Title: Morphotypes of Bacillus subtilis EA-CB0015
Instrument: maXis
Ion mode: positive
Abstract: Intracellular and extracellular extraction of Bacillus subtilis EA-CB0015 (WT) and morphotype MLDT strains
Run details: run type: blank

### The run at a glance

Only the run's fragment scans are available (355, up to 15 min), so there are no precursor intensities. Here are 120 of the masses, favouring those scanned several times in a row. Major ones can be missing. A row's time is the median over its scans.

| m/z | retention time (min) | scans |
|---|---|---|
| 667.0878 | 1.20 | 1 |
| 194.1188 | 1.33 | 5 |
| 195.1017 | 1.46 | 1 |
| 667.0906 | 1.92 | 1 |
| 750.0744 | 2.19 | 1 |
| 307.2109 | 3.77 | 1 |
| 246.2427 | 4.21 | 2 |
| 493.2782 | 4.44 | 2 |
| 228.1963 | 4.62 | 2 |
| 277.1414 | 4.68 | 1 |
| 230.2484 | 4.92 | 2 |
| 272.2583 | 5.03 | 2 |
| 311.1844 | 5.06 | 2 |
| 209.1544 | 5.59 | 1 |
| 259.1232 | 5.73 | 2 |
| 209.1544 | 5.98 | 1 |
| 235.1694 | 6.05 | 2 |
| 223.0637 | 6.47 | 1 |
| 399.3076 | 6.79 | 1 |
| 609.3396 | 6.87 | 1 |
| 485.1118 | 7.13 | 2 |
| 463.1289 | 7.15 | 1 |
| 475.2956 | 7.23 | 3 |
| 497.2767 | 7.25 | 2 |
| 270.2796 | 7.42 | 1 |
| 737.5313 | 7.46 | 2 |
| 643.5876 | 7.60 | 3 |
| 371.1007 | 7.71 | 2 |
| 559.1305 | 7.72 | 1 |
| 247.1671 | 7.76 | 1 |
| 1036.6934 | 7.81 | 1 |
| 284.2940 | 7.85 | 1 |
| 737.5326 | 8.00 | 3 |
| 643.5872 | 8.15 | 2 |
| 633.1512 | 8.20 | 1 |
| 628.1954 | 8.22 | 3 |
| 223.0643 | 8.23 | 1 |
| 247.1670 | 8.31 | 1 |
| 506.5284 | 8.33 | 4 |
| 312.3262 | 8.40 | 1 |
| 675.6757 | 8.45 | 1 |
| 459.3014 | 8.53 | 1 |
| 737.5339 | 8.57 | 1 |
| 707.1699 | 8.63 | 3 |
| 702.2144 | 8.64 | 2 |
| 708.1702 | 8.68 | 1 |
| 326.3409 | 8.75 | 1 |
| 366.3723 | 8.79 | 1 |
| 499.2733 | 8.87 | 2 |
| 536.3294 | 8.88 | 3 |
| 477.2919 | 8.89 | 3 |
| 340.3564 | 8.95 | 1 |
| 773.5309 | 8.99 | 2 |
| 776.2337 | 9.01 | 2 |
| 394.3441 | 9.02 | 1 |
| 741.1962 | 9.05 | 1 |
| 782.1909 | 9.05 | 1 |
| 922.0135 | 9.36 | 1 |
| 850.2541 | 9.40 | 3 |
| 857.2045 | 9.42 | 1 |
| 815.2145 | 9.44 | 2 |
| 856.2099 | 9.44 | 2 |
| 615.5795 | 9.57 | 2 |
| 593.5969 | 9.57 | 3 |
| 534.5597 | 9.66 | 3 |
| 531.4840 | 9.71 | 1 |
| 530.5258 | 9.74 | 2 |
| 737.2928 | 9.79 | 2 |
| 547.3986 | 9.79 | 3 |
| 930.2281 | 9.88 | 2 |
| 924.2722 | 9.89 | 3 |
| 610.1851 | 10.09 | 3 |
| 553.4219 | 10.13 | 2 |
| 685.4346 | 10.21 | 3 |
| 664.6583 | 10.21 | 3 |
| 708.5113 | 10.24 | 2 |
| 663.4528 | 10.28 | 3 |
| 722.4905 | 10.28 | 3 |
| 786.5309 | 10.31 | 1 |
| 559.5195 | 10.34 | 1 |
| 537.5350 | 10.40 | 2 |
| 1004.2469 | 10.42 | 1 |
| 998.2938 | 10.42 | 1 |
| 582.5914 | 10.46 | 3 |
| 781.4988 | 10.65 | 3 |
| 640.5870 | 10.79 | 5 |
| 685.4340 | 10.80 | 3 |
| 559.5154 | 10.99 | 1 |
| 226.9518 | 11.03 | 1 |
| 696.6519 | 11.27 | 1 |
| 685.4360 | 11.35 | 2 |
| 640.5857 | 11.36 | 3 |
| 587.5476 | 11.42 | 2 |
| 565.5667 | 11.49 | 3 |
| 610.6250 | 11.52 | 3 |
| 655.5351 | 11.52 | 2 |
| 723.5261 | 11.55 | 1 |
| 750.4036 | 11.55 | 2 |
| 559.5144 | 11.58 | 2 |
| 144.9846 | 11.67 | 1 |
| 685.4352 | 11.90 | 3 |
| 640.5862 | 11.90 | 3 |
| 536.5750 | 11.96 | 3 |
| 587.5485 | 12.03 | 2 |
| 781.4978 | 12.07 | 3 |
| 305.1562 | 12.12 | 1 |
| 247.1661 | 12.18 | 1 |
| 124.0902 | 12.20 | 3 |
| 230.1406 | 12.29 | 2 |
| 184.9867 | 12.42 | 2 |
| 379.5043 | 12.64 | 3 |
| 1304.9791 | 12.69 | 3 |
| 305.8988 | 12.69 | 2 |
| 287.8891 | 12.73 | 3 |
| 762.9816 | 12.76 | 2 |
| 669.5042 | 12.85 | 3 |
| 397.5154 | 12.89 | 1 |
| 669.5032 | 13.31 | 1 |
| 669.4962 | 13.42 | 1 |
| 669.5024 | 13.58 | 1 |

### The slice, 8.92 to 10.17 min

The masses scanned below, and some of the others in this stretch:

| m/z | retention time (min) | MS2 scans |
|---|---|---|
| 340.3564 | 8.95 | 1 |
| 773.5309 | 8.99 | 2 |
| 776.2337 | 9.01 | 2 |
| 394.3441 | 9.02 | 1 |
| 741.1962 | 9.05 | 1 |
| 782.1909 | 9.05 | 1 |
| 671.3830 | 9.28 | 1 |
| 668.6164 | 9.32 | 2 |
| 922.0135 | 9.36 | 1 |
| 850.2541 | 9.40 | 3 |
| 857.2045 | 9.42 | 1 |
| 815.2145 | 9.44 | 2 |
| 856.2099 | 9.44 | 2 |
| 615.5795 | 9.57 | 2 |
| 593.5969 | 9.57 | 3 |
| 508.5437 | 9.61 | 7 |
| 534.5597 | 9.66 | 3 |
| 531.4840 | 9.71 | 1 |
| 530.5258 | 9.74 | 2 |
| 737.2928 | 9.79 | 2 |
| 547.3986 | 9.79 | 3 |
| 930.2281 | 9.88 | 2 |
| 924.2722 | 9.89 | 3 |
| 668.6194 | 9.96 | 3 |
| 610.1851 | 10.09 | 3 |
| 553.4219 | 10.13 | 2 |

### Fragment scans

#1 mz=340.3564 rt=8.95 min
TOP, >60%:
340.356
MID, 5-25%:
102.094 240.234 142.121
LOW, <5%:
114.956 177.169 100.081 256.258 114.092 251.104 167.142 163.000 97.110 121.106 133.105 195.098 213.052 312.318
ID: Tentative composition C22H46NO+. This scan alone may not settle the call.

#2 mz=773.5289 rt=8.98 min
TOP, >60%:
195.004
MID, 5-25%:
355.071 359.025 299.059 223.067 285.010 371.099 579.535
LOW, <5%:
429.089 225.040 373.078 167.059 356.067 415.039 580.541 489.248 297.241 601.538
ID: Tentative composition C40H79NaO10P+. (p = 0.58).
Peak formulas, by exact mass:
195.004: C3H9NaO6P+
225.040: C10H9O6+

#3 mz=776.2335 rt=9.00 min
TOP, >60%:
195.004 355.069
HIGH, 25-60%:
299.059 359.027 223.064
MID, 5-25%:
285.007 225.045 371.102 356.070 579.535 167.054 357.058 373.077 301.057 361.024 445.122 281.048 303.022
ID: Reads as siloxane background ion. This scan alone may not settle the call. (p = 0.93)

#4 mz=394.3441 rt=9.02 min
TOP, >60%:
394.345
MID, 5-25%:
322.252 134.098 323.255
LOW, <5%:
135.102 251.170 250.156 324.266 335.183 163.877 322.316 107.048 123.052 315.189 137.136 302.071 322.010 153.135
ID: Tentatively DODPA, CC(C)(C)CC(C)(C)c1ccc(Nc2ccc(C(C)(C)CC(C)(C)C)cc2)cc1 (C28H43N, [M+H]+). This scan alone may not settle the call. (p = 0.64).
Chance of each structure for C28H43N [M+H]+:
DODPA, CC(C)(C)CC(C)(C)c1ccc(Nc2ccc(C(C)(C)CC(C)(C)C)cc2)cc1: 0.64
something else: 0.36
Peak formulas, by exact mass:
134.098: C9H12N+
322.252: C23H32N+
394.345: precursor

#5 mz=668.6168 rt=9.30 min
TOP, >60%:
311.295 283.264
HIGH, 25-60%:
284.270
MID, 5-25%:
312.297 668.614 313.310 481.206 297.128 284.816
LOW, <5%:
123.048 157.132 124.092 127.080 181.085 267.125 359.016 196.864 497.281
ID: Tentative composition C41H82NO5+. This scan alone may not settle the call. (p = 0.79).
Peak formulas, by exact mass:
283.264: C18H35O2+
311.295: C20H39O2+
313.310: C20H41O2+
668.614: precursor

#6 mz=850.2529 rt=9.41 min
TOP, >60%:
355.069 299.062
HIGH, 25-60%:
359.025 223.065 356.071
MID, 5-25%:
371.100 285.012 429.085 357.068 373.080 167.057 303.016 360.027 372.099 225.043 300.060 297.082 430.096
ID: Reads as siloxane background ion. (p = 0.95)

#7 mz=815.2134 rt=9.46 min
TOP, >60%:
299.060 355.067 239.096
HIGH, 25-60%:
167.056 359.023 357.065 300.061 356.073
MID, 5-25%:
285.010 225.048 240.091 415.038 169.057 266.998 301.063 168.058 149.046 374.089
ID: Reads as siloxane background ion. (p = 0.95)

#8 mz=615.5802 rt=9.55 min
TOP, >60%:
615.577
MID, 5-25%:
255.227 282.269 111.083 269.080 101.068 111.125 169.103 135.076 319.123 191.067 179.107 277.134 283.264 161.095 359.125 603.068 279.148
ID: The ion is C38H76N2NaO2+. Another ion of the same compound would help confirm this.

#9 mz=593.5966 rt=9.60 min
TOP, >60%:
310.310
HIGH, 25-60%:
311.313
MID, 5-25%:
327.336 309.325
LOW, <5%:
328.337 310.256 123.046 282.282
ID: Likely CCCCCCCCCCCCCCCCCC(=O)NCCNC(=O)CCCCCCCCCCCCCCCCC or a close isomer (C38H76N2O2, [M+H]+). (p = 0.75).
Peak formulas, by exact mass:
309.325: C20H41N2+
310.310: C20H40NO+
327.336: C20H43N2O+

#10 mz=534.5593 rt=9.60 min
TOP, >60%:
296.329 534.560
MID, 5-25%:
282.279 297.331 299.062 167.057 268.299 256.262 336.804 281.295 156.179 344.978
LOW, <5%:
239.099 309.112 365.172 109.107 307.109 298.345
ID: Tentative composition C36H72NO+. (p = 0.60).
Chance of each structure:
12-hydroxy-N-octadecyloctadecanamide, CCCCCCCCCCCCCCCCCCNC(=O)CCCCCCCCCCC(O)CCCCCC as [M+H-H2O]+: 0.08
N-octadecyloctadec-9-enamide, CCCCCCCCC=CCCCCCCCC(=O)NCCCCCCCCCCCCCCCCCC as [M+H]+: 0.08
N-[(Z)-octadec-9-enyl]octadecanamide, CCCCCCCCC=CCCCCCCCCNC(=O)CCCCCCCCCCCCCCCCC as [M+H]+: 0.06
N-[(E,3S,4R)-4-methylnonadec-5-en-3-yl]hexadecanamide, CCCCCCCCCCCCCC=CC(C)C(CC)NC(=O)CCCCCCCCCCCCCCC as [M+H]+: 0.03
something else: 0.75
Peak formulas, by exact mass:
256.262: C16H34NO+
268.299: C18H38N+
282.279: C18H36NO+
296.329: C20H42N+
534.560: precursor

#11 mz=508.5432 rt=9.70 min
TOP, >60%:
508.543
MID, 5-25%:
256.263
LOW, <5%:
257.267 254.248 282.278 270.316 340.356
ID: Likely N-octadecylhexadecanamide, CCCCCCCCCCCCCCCCCCNC(=O)CCCCCCCCCCCCCCC or a close isomer (C34H69NO, [M+H]+). (p = 0.70).
Peak formulas, by exact mass:
254.248: C16H32NO+
256.263: C16H34NO+
270.316: C18H40N+
282.278: C18H36NO+
340.356: C22H46NO+
508.543: precursor

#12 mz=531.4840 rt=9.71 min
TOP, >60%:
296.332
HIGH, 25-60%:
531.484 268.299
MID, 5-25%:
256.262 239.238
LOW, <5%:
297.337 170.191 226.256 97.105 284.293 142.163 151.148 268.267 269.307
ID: Tentatively N-[2-(tetradecanoylamino)ethyl]hexadecanamide, CCCCCCCCCCCCCCCC(=O)NCCNC(=O)CCCCCCCCCCCCC or a related isomer (C32H64N2O2, [M+Na]+). Another ion of the same compound would help confirm this. (p = 0.59).
Peak formulas, by exact mass:
239.238: C16H31O+
268.299: C18H38N+
296.332: C20H42N+
531.484: precursor

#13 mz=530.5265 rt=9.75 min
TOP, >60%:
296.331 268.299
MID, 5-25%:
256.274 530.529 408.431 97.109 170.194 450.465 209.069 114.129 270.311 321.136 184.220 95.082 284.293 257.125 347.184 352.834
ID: Tentatively N-octadecylhexadecanamide, CCCCCCCCCCCCCCCCCCNC(=O)CCCCCCCCCCCCCCC or a related isomer (C34H69NO, [M+Na]+). Another ion of the same compound would help confirm this. (p = 0.61).
Peak formulas, by exact mass:
114.129: C7H16N+
268.299: C18H38N+
296.331: C20H42N+
450.465: C30H60NO+
530.529: precursor

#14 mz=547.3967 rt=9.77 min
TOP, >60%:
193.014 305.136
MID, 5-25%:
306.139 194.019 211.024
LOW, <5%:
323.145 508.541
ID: Likely formula C33H54O6 ([M+H]+, ion C33H55O6+). This scan alone may not settle the call. (p = 0.75).
Peak formulas, by exact mass:
193.014: C9H5O5+
211.024: C9H7O6+

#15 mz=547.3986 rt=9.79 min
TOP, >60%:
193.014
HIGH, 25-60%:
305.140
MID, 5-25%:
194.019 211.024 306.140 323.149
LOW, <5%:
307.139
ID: Likely formula C33H54O6 ([M+H]+, ion C33H55O6+). (p = 0.96).
Chance of each structure for C33H54O6 [M+H]+:
Tris(2-ethylhexyl)trimellitate, CCCCC(CC)COC(=O)c1ccc(C(=O)OCC(CC)CCCC)c(C(=O)OCC(CC)CCCC)c1: 0.27
trioctyl benzene-1,2,4-tricarboxylate, CCCCCCCCOC(=O)c1ccc(C(=O)OCCCCCCCC)c(C(=O)OCCCCCCCC)c1: 0.19
tris(6-methylheptyl) benzene-1,2,4-tricarboxylate, CC(C)CCCCCOC(=O)c1ccc(C(=O)OCCCCCC(C)C)c(C(=O)OCCCCCC(C)C)c1: 0.05
trioctan-2-yl benzene-1,2,4-tricarboxylate, CCCCCCC(C)OC(=O)c1ccc(C(=O)OC(C)CCCCCC)c(C(=O)OC(C)CCCCCC)c1: 0.04
something else: 0.45
Peak formulas, by exact mass:
193.014: C9H5O5+
211.024: C9H7O6+
305.140: C17H21O5+
323.149: C17H23O6+

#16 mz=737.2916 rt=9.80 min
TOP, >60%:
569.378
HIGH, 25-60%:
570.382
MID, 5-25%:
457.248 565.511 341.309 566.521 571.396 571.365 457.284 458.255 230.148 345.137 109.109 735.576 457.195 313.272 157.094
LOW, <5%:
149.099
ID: No formula scored well. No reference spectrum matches.

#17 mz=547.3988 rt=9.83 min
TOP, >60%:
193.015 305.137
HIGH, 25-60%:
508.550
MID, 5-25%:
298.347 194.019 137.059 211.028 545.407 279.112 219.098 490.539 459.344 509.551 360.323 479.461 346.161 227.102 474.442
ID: Likely formula C33H54O6 ([M+H]+, ion C33H55O6+). (p = 0.86).
Peak formulas, by exact mass:
137.059: C8H9O2+
193.015: C9H5O5+
305.137: C17H21O5+
459.344: C29H47O4+

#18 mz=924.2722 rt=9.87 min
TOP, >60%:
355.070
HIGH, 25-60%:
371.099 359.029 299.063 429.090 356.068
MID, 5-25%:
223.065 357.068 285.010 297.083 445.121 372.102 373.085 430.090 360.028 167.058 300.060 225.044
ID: Reads as siloxane background ion. (p = 0.95)

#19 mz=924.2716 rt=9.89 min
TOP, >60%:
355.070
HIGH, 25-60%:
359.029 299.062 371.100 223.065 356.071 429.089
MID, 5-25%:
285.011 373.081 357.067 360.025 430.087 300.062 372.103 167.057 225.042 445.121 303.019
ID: Reads as siloxane background ion. (p = 0.95)

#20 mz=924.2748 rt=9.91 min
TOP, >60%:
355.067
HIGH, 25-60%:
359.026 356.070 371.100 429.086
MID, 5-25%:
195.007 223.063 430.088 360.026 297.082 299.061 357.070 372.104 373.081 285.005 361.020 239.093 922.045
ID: Reads as siloxane background ion. (p = 0.95)

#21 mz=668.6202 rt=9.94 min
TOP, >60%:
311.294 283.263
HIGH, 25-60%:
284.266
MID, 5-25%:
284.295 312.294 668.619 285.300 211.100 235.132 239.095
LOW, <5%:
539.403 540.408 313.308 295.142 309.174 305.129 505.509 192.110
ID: Tentative composition C41H82NO5+. (p = 0.58).
Peak formulas, by exact mass:
235.132: C14H19O3+
283.263: C18H35O2+
284.295: C18H38NO+
311.294: C20H39O2+
668.619: precursor

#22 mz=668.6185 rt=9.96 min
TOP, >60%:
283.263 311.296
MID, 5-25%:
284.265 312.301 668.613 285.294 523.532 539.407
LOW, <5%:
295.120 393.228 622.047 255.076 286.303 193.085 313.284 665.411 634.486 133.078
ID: Tentative composition C41H82NO5+.
Peak formulas, by exact mass:
283.263: C18H35O2+
311.296: C20H39O2+
668.613: precursor

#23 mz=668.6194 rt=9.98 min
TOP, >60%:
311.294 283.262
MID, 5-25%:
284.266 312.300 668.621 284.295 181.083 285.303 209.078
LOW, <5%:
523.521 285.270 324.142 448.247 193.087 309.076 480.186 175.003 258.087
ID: Tentative composition C41H82NO5+.
Peak formulas, by exact mass:
283.262: C18H35O2+
284.295: C18H38NO+
311.294: C20H39O2+
523.521: C38H67+
668.621: precursor

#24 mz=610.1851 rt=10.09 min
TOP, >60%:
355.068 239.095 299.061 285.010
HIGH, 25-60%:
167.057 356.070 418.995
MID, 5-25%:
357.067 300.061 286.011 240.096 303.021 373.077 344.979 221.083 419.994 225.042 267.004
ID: Reads as siloxane background ion. (p = 0.95)

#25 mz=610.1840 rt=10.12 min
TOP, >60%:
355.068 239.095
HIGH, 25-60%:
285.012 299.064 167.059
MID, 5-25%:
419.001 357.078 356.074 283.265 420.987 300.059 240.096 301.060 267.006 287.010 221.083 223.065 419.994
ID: Reads as siloxane background ion. This scan alone may not settle the call. (p = 0.93)

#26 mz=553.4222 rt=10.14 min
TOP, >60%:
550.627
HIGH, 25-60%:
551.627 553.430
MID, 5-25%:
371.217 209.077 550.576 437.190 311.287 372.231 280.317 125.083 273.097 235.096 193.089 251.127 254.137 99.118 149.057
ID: By mass alone: 99.118 C7H15+. No formula scored well. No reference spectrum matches.

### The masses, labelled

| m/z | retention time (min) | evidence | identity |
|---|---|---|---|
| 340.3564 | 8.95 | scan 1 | tentatively C22H46NO+ |
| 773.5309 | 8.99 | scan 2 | tentatively C40H79NaO10P+ |
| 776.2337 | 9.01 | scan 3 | probably a siloxane background ion |
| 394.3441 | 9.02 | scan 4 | tentatively DODPA, C28H43N [M+H]+, usually a lab contaminant |
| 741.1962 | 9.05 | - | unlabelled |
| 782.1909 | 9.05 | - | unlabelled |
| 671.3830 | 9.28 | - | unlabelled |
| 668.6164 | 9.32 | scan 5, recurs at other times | tentatively C41H82NO5+ (perhaps background, or a peak's tail) |
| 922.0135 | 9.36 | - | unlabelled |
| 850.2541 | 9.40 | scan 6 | probably a siloxane background ion |
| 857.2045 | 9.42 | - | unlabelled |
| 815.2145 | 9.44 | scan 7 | probably a siloxane background ion |
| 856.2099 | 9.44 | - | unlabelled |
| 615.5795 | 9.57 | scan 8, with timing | probably [M+Na]+ of the molecule that gives 593.5969 (C38H76N2O2), usually a lab contaminant |
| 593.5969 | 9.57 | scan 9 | likely CCCCCCCCCCCCCCCCCC(=O)NCCNC(=O)CCCCCCCCCCCCCCCCC or an isomer, C38H76N2O2 [M+H]+, usually a lab contaminant |
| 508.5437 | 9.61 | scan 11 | likely N-octadecylhexadecanamide or an isomer, C34H69NO [M+H]+ |
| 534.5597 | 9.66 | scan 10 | tentatively C36H72NO+ |
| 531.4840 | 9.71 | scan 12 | tentatively N-[2-(tetradecanoylamino)ethyl]hexadecanamide or an isomer, C32H64N2O2 [M+Na]+, usually a lab contaminant |
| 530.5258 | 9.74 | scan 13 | tentatively N-octadecylhexadecanamide or an isomer, C34H69NO [M+Na]+ |
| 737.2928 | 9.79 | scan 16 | unlabelled |
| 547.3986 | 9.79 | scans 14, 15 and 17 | probably C33H54O6 [M+H]+ |
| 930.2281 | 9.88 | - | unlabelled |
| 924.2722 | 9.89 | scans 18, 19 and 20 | probably a siloxane background ion |
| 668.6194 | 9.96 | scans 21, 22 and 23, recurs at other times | tentatively C41H82NO5+ (perhaps background, or a peak's tail) |
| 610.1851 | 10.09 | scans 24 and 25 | probably a siloxane background ion |
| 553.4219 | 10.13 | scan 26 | unlabelled |

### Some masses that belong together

- At 9.57 min, 2 masses probably come from one molecule, likely CCCCCCCCCCCCCCCCCC(=O)NCCNC(=O)CCCCCCCCCCCCCCCCC or an isomer (C38H76N2O2), usually a lab contaminant: 593.5969 [M+H]+ and 615.5795 [M+Na]+.